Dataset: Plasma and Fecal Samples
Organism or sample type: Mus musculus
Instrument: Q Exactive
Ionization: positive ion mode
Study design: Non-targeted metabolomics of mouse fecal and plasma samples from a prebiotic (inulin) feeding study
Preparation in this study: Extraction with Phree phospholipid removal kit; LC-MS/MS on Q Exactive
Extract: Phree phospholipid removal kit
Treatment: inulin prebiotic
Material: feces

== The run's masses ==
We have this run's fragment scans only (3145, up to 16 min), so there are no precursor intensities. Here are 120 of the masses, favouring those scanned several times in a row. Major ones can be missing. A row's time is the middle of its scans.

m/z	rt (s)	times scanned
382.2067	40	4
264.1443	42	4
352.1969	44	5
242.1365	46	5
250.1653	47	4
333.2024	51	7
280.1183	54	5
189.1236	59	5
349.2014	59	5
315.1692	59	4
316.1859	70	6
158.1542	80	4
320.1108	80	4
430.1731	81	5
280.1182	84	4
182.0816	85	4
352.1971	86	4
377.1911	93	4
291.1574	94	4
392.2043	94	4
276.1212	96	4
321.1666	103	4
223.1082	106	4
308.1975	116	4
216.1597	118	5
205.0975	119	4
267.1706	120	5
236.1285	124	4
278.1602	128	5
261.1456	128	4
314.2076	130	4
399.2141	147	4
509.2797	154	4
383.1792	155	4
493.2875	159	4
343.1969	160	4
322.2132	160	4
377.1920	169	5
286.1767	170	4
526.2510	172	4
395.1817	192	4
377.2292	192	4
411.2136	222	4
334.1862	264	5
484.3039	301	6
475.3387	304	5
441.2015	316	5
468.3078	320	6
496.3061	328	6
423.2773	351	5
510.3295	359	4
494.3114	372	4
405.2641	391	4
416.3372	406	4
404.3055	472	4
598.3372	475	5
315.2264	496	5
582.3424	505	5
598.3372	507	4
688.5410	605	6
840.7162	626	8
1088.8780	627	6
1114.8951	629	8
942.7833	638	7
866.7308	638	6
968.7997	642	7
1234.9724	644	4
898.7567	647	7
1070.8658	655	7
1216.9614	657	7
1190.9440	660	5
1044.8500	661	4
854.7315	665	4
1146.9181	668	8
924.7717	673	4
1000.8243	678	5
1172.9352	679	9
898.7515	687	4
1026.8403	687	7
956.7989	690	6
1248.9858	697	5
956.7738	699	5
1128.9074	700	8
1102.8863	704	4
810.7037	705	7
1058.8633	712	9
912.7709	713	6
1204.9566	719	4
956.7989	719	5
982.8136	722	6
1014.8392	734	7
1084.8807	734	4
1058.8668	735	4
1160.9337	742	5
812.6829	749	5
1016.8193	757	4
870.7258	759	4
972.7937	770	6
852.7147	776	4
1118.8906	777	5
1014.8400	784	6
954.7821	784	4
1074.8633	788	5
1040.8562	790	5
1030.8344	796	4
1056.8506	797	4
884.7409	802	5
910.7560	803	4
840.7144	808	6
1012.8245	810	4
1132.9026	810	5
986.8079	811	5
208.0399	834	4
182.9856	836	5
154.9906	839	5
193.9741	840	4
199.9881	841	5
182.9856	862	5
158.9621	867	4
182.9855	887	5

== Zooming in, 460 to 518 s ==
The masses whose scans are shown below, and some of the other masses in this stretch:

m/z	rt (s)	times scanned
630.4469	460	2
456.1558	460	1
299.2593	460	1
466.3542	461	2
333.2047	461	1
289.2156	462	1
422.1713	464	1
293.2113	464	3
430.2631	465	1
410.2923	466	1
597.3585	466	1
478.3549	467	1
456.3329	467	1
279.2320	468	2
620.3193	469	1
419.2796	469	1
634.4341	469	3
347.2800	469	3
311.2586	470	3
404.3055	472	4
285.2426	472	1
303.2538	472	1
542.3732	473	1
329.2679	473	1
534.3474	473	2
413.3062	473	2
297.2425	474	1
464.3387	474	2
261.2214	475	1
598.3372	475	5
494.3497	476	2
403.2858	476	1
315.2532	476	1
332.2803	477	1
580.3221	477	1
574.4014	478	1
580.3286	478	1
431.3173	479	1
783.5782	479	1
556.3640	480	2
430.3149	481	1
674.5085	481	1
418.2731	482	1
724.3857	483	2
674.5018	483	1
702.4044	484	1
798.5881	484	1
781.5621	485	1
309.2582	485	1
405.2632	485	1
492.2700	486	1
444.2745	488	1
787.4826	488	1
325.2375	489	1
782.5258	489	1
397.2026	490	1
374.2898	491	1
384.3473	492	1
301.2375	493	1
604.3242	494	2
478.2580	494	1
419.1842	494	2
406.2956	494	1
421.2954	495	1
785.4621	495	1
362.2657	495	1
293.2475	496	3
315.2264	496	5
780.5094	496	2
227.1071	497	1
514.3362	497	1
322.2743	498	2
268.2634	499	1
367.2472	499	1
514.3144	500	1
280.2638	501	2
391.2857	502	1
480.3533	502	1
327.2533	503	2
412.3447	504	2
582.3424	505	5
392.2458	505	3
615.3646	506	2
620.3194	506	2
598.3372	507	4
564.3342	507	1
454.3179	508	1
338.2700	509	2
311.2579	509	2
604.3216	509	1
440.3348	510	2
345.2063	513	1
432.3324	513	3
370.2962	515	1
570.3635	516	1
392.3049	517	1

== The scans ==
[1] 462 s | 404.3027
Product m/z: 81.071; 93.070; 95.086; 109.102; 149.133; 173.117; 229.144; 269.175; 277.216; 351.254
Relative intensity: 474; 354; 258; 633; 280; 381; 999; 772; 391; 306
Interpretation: C21H42NO6+; most likely C21H38O6 as [M+NH4]+. No structure assigned. A better scan would help confirm this. Estimated probability 0.82.
Peaks:
81.071 C6H9+
93.070 C7H9+
95.086 C7H11+
109.102 C8H13+
149.133 C11H17+
173.117 C9H17O3+
229.144 C12H21O4+
277.216 C18H29O2+
351.254 C21H35O4+

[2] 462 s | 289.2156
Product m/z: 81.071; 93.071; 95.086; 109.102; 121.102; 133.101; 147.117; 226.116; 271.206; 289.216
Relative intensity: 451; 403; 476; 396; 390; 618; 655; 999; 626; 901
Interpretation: Composition C19H29O2+; not identified further. Estimated probability 1.00.
Ranked candidates:
0.16 Dehydroepiandrosterone, CC12CCC3C(CC=C4CC(O)CCC43C)C1CCC2=O as [M+H]+
0.06 CC12CC(=O)C3C(CCC4CCCCC43C)C1CCC2=O as [M+H]+
0.05 CC12CC(O)C3C(CCC4CC(O)CCC43C)C1CCC2=O as [M+H-H2O]+
0.05 3beta,7alpha-dihydroxy-5alpha-androstan-17-one, CC12CCC3C(C(O)CC4CC(O)CCC43C)C1CCC2=O as [M+H-H2O]+
0.04 Oxandrolone, CC12COC(=O)CC1CCC1C2CCC2(C)C1CCC2(C)O as [M+H-H2O]+
0.64 none of these
Peaks:
81.071 C6H9+
93.071 C7H9+
95.086 C7H11+
109.102 C8H13+
121.102 C9H13+
133.101 C10H13+
147.117 C11H15+
271.206 C19H27O+
289.216 C19H29O2+ precursor

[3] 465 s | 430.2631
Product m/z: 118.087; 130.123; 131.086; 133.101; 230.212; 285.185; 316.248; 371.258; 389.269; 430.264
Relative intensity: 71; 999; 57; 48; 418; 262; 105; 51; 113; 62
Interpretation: Best ion formula, uncertain: C22H40NO5S+. Estimated probability 0.52.
Peaks:
118.087 C5H12NO2+
130.123 C7H16NO+
131.086 C10H11+
133.101 C10H13+
230.212 C13H28NO2+
285.185 C19H25O2+
316.248 C17H34NO4+
430.264 C22H40NO5S+ precursor

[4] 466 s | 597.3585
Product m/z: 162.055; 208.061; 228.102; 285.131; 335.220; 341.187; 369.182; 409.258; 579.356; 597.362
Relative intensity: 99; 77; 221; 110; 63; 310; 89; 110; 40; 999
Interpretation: No confident match or formula.

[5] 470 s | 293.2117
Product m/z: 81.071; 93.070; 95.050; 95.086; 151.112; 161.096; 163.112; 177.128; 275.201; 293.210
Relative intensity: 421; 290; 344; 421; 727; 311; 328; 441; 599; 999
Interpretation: Composition C18H29O3+; not identified further. Estimated probability 1.00.
Peaks:
81.071 C6H9+
93.070 C7H9+
95.050 C6H7O+
95.086 C7H11+
151.112 C10H15O+
161.096 C11H13O+
163.112 C11H15O+
177.128 C12H17O+
275.201 C18H27O2+
293.210 C18H29O3+ precursor

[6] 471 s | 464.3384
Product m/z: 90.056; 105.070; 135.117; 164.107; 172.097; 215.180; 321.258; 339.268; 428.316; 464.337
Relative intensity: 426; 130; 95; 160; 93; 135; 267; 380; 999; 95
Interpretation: Composition C27H46NO5+; not identified further. Estimated probability 1.00. Class: Steroids and steroid derivatives.
Peaks:
90.056 C3H8NO2+
105.070 C8H9+
135.117 C10H15+
164.107 C10H14NO+
172.097 C8H14NO3+
215.180 C16H23+
321.258 C24H33+
339.268 C24H35O+
428.316 C27H42NO3+
464.337 C27H46NO5+ precursor

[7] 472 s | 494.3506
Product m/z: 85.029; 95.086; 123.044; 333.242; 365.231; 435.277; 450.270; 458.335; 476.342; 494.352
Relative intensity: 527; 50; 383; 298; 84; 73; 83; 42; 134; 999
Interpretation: acylcarnitine; CAR 21:4;O2; C28H47NO6; [M+H]+. Only the carbons, unsaturation and extra oxygens of the chain are known.
Peaks:
85.029 C4H5O2+
95.086 C7H11+
123.044 C7H7O2+
333.242 C21H33O3+
435.277 C25H39O6+
494.352 C28H48NO6+ precursor

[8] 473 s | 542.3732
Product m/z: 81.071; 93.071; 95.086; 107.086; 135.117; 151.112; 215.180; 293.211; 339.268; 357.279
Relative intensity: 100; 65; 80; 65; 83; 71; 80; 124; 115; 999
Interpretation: Low-mass fragments fit 151.112 C10H15O+, 135.117 C10H15+, 107.086 C8H11+, 95.086 C7H11+, 93.071 C7H9+, 81.071 C6H9+.

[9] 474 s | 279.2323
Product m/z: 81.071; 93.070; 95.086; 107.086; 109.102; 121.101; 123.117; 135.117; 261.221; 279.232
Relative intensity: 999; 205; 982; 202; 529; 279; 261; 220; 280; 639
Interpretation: Composition C18H31O2+; not identified further. Estimated probability 1.00. Class: Fatty Acyls.
Peaks:
81.071 C6H9+
93.070 C7H9+
95.086 C7H11+
107.086 C8H11+
109.102 C8H13+
121.101 C9H13+
123.117 C9H15+
135.117 C10H15+
261.221 C18H29O+
279.232 C18H31O2+ precursor

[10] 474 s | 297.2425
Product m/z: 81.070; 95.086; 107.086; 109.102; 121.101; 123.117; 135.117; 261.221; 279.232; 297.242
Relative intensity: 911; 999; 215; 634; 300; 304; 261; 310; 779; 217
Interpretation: Composition C18H33O3+; not identified further. May be an in-source fragment. Estimated probability 1.00.
Peaks:
81.070 C6H9+
95.086 C7H11+
107.086 C8H11+
109.102 C8H13+
121.101 C9H13+
123.117 C9H15+
135.117 C10H15+
261.221 C18H29O+
279.232 C18H31O2+
297.242 C18H33O3+ precursor

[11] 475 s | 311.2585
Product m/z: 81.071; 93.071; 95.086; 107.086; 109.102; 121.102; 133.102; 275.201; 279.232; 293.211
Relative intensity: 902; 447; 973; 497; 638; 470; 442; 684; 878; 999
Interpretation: Composition C19H35O3+; not identified further. Estimated probability 1.00.
Peaks:
81.071 C6H9+
93.071 C7H9+
95.086 C7H11+
107.086 C8H11+
109.102 C8H13+
121.102 C9H13+
133.102 C10H13+
279.232 C18H31O2+

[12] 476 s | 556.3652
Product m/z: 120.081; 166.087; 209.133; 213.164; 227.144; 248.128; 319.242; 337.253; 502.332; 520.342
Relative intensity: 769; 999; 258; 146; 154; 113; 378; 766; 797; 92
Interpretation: [M+H]+, C33H49NO6, CC(CCC(=O)NC(Cc1ccccc1)C(=O)O)C1CCC2C3C(O)CC4CC(O)CCC4(C)C3CC(O)C12C, Phe-CA [level 2].
Peaks:
120.081 C8H10N+ phenylalanine immonium
166.087 C9H12NO2+ from *NC(Cc1ccccc1)C(=O)O
209.133 C16H17+
213.164 C16H21+
227.144 C16H19O+
248.128 C14H18NO3+ from *C(C)CCC(=O)NC(Cc1ccccc1)C(=O)O
319.242 C24H31+
337.253 C24H33O+
502.332 C33H44NO3+
520.342 C33H46NO4+

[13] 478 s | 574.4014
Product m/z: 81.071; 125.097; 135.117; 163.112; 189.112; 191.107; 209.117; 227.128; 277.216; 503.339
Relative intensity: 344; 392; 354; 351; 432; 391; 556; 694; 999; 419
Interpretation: Low-mass fragments fit 135.117 C10H15+, 125.097 C8H13O+, 81.071 C6H9+. Candidate ion formulas, none certain: C34H57NO4P+, score 0.18.

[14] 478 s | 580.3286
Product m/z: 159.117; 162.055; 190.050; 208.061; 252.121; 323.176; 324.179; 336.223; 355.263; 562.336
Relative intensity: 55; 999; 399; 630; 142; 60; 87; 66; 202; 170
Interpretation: Low-mass fragments fit 159.117 C12H15+. Candidate ion formulas, none certain: C29H51NNaO7S+, score 0.09.

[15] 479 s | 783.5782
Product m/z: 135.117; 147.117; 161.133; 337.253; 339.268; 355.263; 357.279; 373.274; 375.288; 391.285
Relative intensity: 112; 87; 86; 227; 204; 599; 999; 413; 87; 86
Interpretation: Tentatively CC(CCC(=O)O)C1CCC2C3C(O)CC4CC(OC(=O)CCC(C)C5CCC6C7C(O)CC8CC(O)CCC8(C)C7CC(O)C56C)CCC4(C)C3CCC12C or a related isomer (C48H78O8, [M+H]+). Estimated probability 0.51.
Ranked candidates for C48H78O8 [M+H]+:
0.20 CC(CCC(=O)O)C1CCC2C3C(O)CC4CC(OC(=O)CCC(C)C5CCC6C7C(O)CC8CC(O)CCC8(C)C7CC(O)C56C)CCC4(C)C3CCC12C
0.10 CC(CCC(=O)OC1CCC2(C)C(C1)CC(O)C1C2CC(O)C2(C)C(C(C)CCC(=O)O)CCC12)C1CCC2C3CCC4CC(O)CCC4(C)C3CC(O)C12C
0.07 CC(CCC(=O)OC1CCC2(C)C(C1)CC(O)C1C2CC(O)C2(C)C(C(C)CCC(=O)O)CCC12)C1CCC2C3C(O)CC4CC(O)CCC4(C)C3CCC12C
0.63 none of these
Peaks:
135.117 C10H15+
147.117 C11H15+
161.133 C12H17+
337.253 C24H33O+
339.268 C24H35O+
355.263 C24H35O2+
357.279 C24H37O2+
373.274 C24H37O3+
391.285 C24H39O4+

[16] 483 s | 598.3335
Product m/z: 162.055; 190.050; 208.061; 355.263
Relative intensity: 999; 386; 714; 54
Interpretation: Candidate ion formulas, none certain: C27H53NO11P+, score 0.16.

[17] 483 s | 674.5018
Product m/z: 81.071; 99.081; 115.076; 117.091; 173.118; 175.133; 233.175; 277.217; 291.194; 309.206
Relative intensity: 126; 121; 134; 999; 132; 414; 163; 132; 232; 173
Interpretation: [M+NH4]+ of C33H68O12; best candidate, uncertain: PPG (11), CC(O)COC(C)COC(C)COC(C)COC(C)COC(C)COC(C)COC(C)COC(C)COC(C)COC(C)CO. Estimated probability 0.68.
Ranked candidates for C33H68O12 [M+NH4]+:
0.68 PPG (11), CC(O)COC(C)COC(C)COC(C)COC(C)COC(C)COC(C)COC(C)COC(C)COC(C)COC(C)CO
0.32 none of these
Peaks:
81.071 C6H9+
99.081 C6H11O+
115.076 C6H11O2+
117.091 C6H13O2+
173.118 C9H17O3+
175.133 C9H19O3+
233.175 C12H25O4+
277.217 C18H29O2+
309.206 C18H29O4+

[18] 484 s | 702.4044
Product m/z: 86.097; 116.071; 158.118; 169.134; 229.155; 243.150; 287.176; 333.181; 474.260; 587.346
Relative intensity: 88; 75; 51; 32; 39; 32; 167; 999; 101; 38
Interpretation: C36H56N5O9+; most likely C36H55N5O9 as [M+H]+. No structure assigned. Estimated probability 0.74. Class: Carboxylic acids and derivatives.
Peaks:
86.097 C5H12N+
116.071 C5H10NO2+
158.118 C8H16NO2+
287.176 C17H23N2O2+
333.181 C18H25N2O4+
474.260 C25H36N3O6+

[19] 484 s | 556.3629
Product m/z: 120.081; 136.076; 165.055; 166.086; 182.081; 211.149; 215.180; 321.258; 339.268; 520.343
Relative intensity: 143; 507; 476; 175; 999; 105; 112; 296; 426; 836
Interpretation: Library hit: Tyr-DCA; C33H49NO6; [M+H]+; CC(CCC(=O)NC(Cc1ccc(O)cc1)C(=O)O)C1CCC2C3CCC4CC(O)CCC4(C)C3CC(O)C12C. The spectrum does not separate it from Tyr-CDCA (CC(CCC(=O)NC(Cc1ccc(O)cc1)C(=O)O)C1CCC2C3C(O)CC4CC(O)CCC4(C)C3CCC12C).
Peaks:
136.076 C8H10NO+
165.055 C9H9O3+
182.081 C9H12NO3+
211.149 C16H19+
215.180 C16H23+
321.258 C24H33+
339.268 C24H35O+
520.343 C33H46NO4+

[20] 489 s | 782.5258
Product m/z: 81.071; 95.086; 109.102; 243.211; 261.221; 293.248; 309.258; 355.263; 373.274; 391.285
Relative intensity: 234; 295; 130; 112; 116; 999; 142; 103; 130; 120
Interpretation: Low-mass fragments fit 109.102 C8H13+, 95.086 C7H11+, 81.071 C6H9+.

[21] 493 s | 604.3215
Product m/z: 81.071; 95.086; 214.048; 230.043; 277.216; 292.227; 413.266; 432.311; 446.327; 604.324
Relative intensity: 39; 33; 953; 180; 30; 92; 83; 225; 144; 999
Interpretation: C34H47NNaO7+; most likely C34H47NO7 as [M+Na]+. No structure assigned. This ion alone may not settle the call. Estimated probability 0.79.
Peaks:
81.071 C6H9+
214.048 C10H9NNaO3+
230.043 C10H9NNaO4+
413.266 C24H38NaO4+
604.324 C34H47NNaO7+ precursor

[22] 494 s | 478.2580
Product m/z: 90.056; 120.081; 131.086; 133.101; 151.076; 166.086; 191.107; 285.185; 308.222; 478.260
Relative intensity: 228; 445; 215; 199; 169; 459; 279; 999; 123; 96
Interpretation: C29H36NO5+; most likely C29H35NO5 as [M+H]+. No structure assigned. Estimated probability 0.80.
Peaks:
90.056 C3H8NO2+
120.081 C8H10N+
131.086 C10H11+
133.101 C10H13+
151.076 C9H11O2+
166.086 C9H12NO2+
191.107 C12H15O2+
285.185 C19H25O2+
308.222 C18H30NO3+
478.260 C29H36NO5+ precursor

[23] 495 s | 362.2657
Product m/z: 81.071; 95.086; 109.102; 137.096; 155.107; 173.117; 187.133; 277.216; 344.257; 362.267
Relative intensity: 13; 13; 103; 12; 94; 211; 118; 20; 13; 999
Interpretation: Low-mass fragments fit 137.096 C9H13O+, 109.102 C8H13+, 95.086 C7H11+, 81.071 C6H9+. Candidate ion formulas, none certain: C17H36N3O5+, score 0.13.

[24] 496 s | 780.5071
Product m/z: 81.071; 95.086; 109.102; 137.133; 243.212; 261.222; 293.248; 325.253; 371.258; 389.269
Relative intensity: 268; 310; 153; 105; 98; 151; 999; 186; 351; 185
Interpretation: Low-mass fragments fit 137.133 C10H17+, 109.102 C8H13+, 95.086 C7H11+, 81.071 C6H9+.

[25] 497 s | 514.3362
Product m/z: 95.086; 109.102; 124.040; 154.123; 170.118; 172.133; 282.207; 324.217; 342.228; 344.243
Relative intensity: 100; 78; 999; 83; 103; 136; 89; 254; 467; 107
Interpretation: Low-mass fragments fit 170.118 C9H16NO2+, 124.040 C6H6NO2+, 109.102 C8H13+, 95.086 C7H11+.

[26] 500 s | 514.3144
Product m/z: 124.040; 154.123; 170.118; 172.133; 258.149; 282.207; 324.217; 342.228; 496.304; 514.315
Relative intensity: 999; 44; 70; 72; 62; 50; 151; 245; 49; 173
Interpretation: Candidate ion formulas, none certain: C30H44NO6+, score 0.61; C28H45NNaO6+, score 0.16. Under C30H44NO6+: fragments: 342.228 C18H32NO5+, 324.217 C18H30NO4+, 282.207 C16H28NO3+, 258.149 C16H20NO2+, 172.133 C9H18NO2+, 170.118 C9H16NO2+, 154.123 C9H16NO+, 124.040 C6H6NO2+.

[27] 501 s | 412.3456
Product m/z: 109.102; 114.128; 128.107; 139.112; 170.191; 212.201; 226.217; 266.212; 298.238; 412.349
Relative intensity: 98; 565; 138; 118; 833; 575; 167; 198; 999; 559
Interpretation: Low-mass fragments fit 170.191 C11H24N+, 139.112 C9H15O+, 128.107 C7H14NO+, 114.128 C7H16N+, 109.102 C8H13+.

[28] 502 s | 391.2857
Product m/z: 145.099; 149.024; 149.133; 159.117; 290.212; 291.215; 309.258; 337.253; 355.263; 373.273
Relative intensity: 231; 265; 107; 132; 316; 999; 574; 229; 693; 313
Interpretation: [M+H]+ of C24H38O4; best candidate, uncertain: 12-Ketolithocholic acid, CC(CCC(=O)O)C1CCC2C3CCC4CC(O)CCC4(C)C3CC(=O)C12C. Estimated probability 0.61.
Ranked candidates for C24H38O4 [M+H]+:
0.61 12-Ketolithocholic acid, CC(CCC(=O)O)C1CCC2C3CCC4CC(O)CCC4(C)C3CC(=O)C12C
0.04 3beta-Hydroxy-11-oxo-5beta-cholan-24-oic Acid, CC(CCC(=O)O)C1CCC2C3CCC4CC(O)CCC4(C)C3C(=O)CC12C
0.04 7beta-Hydroxy-12-oxo-5beta-cholan-24-oic Acid, CC(CCC(=O)O)C1CCC2C3C(O)CC4CCCCC4(C)C3CC(=O)C12C
0.03 3a,7k-chenodeoxy-cholic-acid, CC(CCC(=O)O)C1CCC2C3C(=O)CC4CC(O)CCC4(C)C3CCC12C
0.28 none of these
Peaks:
149.024 C8H5O3+
149.133 C11H17+
159.117 C12H15+
309.258 C23H33+
337.253 C24H33O+
355.263 C24H35O2+
373.273 C24H37O3+

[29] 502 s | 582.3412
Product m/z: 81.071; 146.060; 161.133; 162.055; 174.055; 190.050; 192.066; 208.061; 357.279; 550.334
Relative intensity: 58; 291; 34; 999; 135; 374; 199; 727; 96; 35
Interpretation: C34H48NO7+; most likely C34H47NO7 as [M+H]+. No structure assigned. A better scan would help confirm this. Estimated probability 0.87.
Ranked candidates for C34H47NO7 [M+H]+:
0.13 CC(CCC(=O)O)C1CCC2C3C(O)CC4CC(OC(=O)CC5C(=O)Nc6ccccc65)CCC4(C)C3CC(O)C12C (in silico)
0.87 none of these
Peaks:
81.071 C6H9+
146.060 C9H8NO+
162.055 C9H8NO2+
174.055 C10H8NO2+
190.050 C10H8NO3+
192.066 C10H10NO3+
208.061 C10H10NO4+
357.279 C24H37O2+

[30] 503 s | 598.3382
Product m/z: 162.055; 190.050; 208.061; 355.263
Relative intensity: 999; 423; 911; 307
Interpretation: Candidate ion formulas, none certain: C34H48NO8+, score 0.80. Under C34H48NO8+: fragments: 355.263 C24H35O2+, 208.061 C10H10NO4+, 190.050 C10H8NO3+, 162.055 C9H8NO2+. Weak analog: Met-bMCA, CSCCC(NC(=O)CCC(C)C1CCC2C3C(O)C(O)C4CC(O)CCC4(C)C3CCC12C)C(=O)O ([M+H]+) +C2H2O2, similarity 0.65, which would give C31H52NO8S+.

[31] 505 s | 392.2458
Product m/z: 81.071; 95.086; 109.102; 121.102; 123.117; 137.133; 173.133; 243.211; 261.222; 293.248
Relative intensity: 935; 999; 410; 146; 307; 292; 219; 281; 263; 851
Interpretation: C19H38NO5S+; most likely C19H34O5S as [M+NH4]+. No structure assigned. Estimated probability 0.75.
Peaks:
81.071 C6H9+
95.086 C7H11+
109.102 C8H13+
121.102 C9H13+
123.117 C9H15+
137.133 C10H17+
173.133 C13H17+
243.211 C18H27+
261.222 C18H29O+
293.248 C19H33O2+

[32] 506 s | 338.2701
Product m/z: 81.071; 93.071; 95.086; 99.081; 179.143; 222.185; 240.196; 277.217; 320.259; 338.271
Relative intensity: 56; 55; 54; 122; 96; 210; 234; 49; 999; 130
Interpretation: A weak lead: NAE 18:3;O, C20H35NO3, [M+H]+. Estimated probability 0.67.
Peaks:
81.071 C6H9+
93.071 C7H9+
95.086 C7H11+
99.081 C6H11O+
179.143 C12H19O+
222.185 C14H24NO+
240.196 C14H26NO2+
277.217 C18H29O2+
320.259 C20H34NO2+
338.271 C20H36NO3+ precursor

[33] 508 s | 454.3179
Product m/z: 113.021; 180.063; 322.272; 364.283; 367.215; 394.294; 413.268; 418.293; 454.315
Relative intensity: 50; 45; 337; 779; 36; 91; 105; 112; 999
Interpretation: Unassigned.

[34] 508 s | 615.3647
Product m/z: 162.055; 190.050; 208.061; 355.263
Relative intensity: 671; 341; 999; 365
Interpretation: Best ion formula, uncertain: C34H51N2O8+. Estimated probability 0.65. Class: Steroids and steroid derivatives.
Peaks:
162.055 C9H8NO2+
190.050 C10H8NO3+
208.061 C10H10NO4+
355.263 C24H35O2+

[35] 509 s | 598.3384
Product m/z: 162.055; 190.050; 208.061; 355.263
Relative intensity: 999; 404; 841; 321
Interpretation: Candidate ion formulas, none certain: C34H48NO8+, score 0.80. Under C34H48NO8+: assigned product ions: 355.263 C24H35O2+, 208.061 C10H10NO4+, 190.050 C10H8NO3+, 162.055 C9H8NO2+. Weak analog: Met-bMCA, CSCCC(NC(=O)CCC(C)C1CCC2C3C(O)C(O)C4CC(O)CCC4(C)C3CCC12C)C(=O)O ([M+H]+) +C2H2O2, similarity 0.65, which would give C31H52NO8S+.

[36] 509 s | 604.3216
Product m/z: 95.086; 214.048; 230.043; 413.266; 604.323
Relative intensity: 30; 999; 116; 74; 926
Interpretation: C34H47NNaO7+; most likely C34H47NO7 as [M+Na]+. No structure assigned. This ion alone may not settle the call. Estimated probability 0.80.
Peaks:
214.048 C10H9NNaO3+
230.043 C10H9NNaO4+
413.266 C24H38NaO4+
604.323 C34H47NNaO7+ precursor

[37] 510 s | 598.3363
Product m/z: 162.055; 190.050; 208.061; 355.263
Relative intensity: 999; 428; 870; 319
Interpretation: Candidate ion formulas, none certain: C27H53NO11P+, score 0.58; C34H48NO8+, score 0.16. Top candidate: [M+H]+ of C27H52NO11P. Under C27H53NO11P+: fragments: 208.061 C10H10NO4+, 190.050 C10H8NO3+, 162.055 C9H8NO2+.

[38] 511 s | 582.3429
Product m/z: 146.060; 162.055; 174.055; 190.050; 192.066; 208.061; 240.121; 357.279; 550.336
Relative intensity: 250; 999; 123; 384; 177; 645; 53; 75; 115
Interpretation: C34H48NO7+; most likely C34H47NO7 as [M+H]+. No structure assigned. Estimated probability 0.91. Class: Steroids and steroid derivatives. A better scan would help confirm this.
Ranked candidates for C34H47NO7 [M+H]+:
0.15 CC(CCC(=O)O)C1CCC2C3C(O)CC4CC(OC(=O)CC5C(=O)Nc6ccccc65)CCC4(C)C3CC(O)C12C (in silico)
0.85 none of these
Peaks:
146.060 C9H8NO+
162.055 C9H8NO2+
174.055 C10H8NO2+
190.050 C10H8NO3+
192.066 C10H10NO3+
208.061 C10H10NO4+
357.279 C24H37O2+

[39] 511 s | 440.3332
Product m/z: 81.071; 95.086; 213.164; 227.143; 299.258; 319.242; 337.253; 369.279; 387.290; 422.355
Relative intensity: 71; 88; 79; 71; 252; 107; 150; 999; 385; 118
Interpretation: Low-mass fragments fit 95.086 C7H11+, 81.071 C6H9+.

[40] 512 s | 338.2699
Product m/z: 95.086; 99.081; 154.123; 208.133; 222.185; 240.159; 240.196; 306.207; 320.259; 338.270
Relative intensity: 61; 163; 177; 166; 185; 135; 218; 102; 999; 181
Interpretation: A weak lead: NAE 18:3;O, C20H35NO3, [M+H]+. Estimated probability 0.67.
Peaks:
95.086 C7H11+
99.081 C6H11O+
154.123 C9H16NO+
208.133 C12H18NO2+
222.185 C14H24NO+
240.159 C13H22NO3+
240.196 C14H26NO2+
320.259 C20H34NO2+
338.270 C20H36NO3+ precursor

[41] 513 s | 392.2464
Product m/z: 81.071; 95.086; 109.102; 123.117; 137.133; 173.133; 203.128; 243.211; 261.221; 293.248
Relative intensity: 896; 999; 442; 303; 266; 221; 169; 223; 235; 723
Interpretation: C19H38NO5S+; most likely C19H34O5S as [M+NH4]+. No structure assigned. Estimated probability 0.75.
Peaks:
81.071 C6H9+
95.086 C7H11+
109.102 C8H13+
123.117 C9H15+
137.133 C10H17+
173.133 C13H17+
203.128 C10H19O4+
243.211 C18H27+
261.221 C18H29O+
293.248 C19H33O2+

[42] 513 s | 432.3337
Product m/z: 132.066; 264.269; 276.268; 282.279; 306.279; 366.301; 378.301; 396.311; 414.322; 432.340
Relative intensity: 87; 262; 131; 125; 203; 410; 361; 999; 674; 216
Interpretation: C23H46NO6+; most likely C23H45NO6 as [M+H]+. No structure assigned. Estimated probability 0.78.
Peaks:
132.066 C5H10NO3+
264.269 C18H34N+
282.279 C18H36NO+
306.279 C20H36NO+
366.301 C22H40NO3+
378.301 C23H40NO3+
396.311 C23H42NO4+
414.322 C23H44NO5+

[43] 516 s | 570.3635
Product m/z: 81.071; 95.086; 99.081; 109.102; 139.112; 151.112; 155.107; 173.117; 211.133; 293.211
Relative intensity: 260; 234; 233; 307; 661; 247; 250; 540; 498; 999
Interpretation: Best ion formula, uncertain: C28H53NNaO9+. This ion alone may not settle the call. Estimated probability 0.59.
Peaks:
81.071 C6H9+
95.086 C7H11+
99.081 C6H11O+
109.102 C8H13+
139.112 C9H15O+
151.112 C10H15O+
155.107 C9H15O2+
173.117 C9H17O3+
211.133 C12H19O3+
293.211 C18H29O3+

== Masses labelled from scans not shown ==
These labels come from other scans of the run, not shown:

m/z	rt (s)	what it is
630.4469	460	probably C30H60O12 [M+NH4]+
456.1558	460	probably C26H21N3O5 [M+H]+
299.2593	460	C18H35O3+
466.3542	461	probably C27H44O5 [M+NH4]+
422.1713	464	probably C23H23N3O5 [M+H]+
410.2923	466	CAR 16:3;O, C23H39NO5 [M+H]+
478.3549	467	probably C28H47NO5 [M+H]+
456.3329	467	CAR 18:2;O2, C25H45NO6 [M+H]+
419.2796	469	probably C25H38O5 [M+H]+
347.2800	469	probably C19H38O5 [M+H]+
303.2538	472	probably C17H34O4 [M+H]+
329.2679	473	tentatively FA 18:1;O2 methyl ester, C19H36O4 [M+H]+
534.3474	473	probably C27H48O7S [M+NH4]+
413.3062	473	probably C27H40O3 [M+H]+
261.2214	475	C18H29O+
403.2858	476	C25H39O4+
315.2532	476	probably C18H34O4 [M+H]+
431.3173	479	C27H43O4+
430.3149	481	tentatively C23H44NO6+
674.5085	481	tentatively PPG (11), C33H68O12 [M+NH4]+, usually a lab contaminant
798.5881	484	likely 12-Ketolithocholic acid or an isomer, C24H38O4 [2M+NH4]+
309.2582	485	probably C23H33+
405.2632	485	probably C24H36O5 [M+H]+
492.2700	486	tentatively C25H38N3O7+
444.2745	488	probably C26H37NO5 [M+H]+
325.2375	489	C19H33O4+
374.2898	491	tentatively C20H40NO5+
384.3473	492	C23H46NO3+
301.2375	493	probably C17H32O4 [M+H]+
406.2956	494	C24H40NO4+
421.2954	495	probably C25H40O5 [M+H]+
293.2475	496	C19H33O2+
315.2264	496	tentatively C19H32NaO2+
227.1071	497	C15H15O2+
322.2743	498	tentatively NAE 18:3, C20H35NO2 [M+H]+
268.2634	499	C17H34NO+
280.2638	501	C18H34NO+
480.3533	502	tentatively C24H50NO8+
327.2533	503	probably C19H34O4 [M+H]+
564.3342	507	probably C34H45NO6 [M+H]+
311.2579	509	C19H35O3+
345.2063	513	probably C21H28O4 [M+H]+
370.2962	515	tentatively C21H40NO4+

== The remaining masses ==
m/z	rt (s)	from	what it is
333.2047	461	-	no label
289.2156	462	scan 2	C19H29O2+
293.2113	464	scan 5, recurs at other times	C18H29O3+ (perhaps background, or a peak's tail)
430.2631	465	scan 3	tentatively C22H40NO5S+
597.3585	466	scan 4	no label
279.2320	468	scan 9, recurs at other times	C18H31O2+ (perhaps background, or a peak's tail)
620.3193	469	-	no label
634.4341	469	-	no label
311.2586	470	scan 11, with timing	probably [M+H-2H2O]+ of the molecule that gives 347.2800 (C19H38O5)
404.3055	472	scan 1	probably C21H38O6 [M+NH4]+
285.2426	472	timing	probably [M+H-H2O]+ of the molecule that gives 303.2538 (C17H34O4)
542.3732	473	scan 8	no label
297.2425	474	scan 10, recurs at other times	C18H33O3+ (perhaps background, or a peak's tail)
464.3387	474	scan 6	C27H46NO5+
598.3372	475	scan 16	no label
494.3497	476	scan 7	CAR 21:4;O2, C28H47NO6 [M+H]+
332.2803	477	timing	probably [M+NH4]+ of the molecule that gives 315.2532 (C18H34O4)
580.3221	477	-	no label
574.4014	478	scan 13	no label
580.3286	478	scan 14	no label
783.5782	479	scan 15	tentatively CC(CCC(=O)O)C1CCC2C3C(O)CC4CC(OC(=O)CCC(C)C5CCC6C7C(O)CC8CC(O)CCC8(C)C7CC(O)C56C)CCC4(C)C3CCC12C or an isomer, C48H78O8 [M+H]+
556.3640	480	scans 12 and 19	putatively Phe-CA, C33H49NO6 [M+H]+
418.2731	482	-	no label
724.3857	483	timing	probably [M+Na]+ of the molecule that gives 702.4044 (C36H55N5O9)
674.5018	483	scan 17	tentatively PPG (11), C33H68O12 [M+NH4]+, usually a lab contaminant
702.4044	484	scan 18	probably C36H55N5O9 [M+H]+
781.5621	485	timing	probably [2M+H]+ of the molecule that gives 798.5881 (likely 12-Ketolithocholic acid or an isomer)
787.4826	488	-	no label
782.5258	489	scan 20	no label
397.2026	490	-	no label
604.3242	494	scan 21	probably C34H47NO7 [M+Na]+
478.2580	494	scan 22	probably C29H35NO5 [M+H]+
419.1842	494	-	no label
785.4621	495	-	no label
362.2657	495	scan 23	no label
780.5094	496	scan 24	no label
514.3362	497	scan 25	no label
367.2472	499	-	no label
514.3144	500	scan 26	no label
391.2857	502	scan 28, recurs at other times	tentatively 12-Ketolithocholic acid, C24H38O4 [M+H]+ (perhaps background, or a peak's tail)
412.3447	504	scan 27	no label
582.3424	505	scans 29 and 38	probably C34H47NO7 [M+H]+
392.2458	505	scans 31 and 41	probably C19H34O5S [M+NH4]+
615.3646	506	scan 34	tentatively C34H51N2O8+
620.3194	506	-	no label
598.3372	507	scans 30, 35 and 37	no label
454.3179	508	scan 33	no label
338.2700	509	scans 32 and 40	tentatively NAE 18:3;O, C20H35NO3 [M+H]+
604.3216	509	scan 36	probably C34H47NO7 [M+Na]+
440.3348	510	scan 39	no label
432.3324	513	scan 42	probably C23H45NO6 [M+H]+
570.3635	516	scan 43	tentatively C28H53NNaO9+
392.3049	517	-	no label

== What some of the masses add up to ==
- At 469 s, 2 masses probably come from one molecule, C19H38O5: 347.2800 [M+H]+ and 311.2586 [M+H-2H2O]+.
- At 472 s, 2 masses probably come from one molecule, C17H34O4: 303.2538 [M+H]+ and 285.2426 [M+H-H2O]+.
- At 476 s, 2 masses probably come from one molecule, C18H34O4: 315.2532 [M+H]+ and 332.2803 [M+NH4]+.
- At 484 s, 2 masses probably come from one molecule, C36H55N5O9: 702.4044 [M+H]+ and 724.3857 [M+Na]+.
- At 484 s, 2 masses probably come from one molecule, likely 12-Ketolithocholic acid or an isomer (C24H38O4): 798.5881 [2M+NH4]+ and 781.5621 [2M+H]+.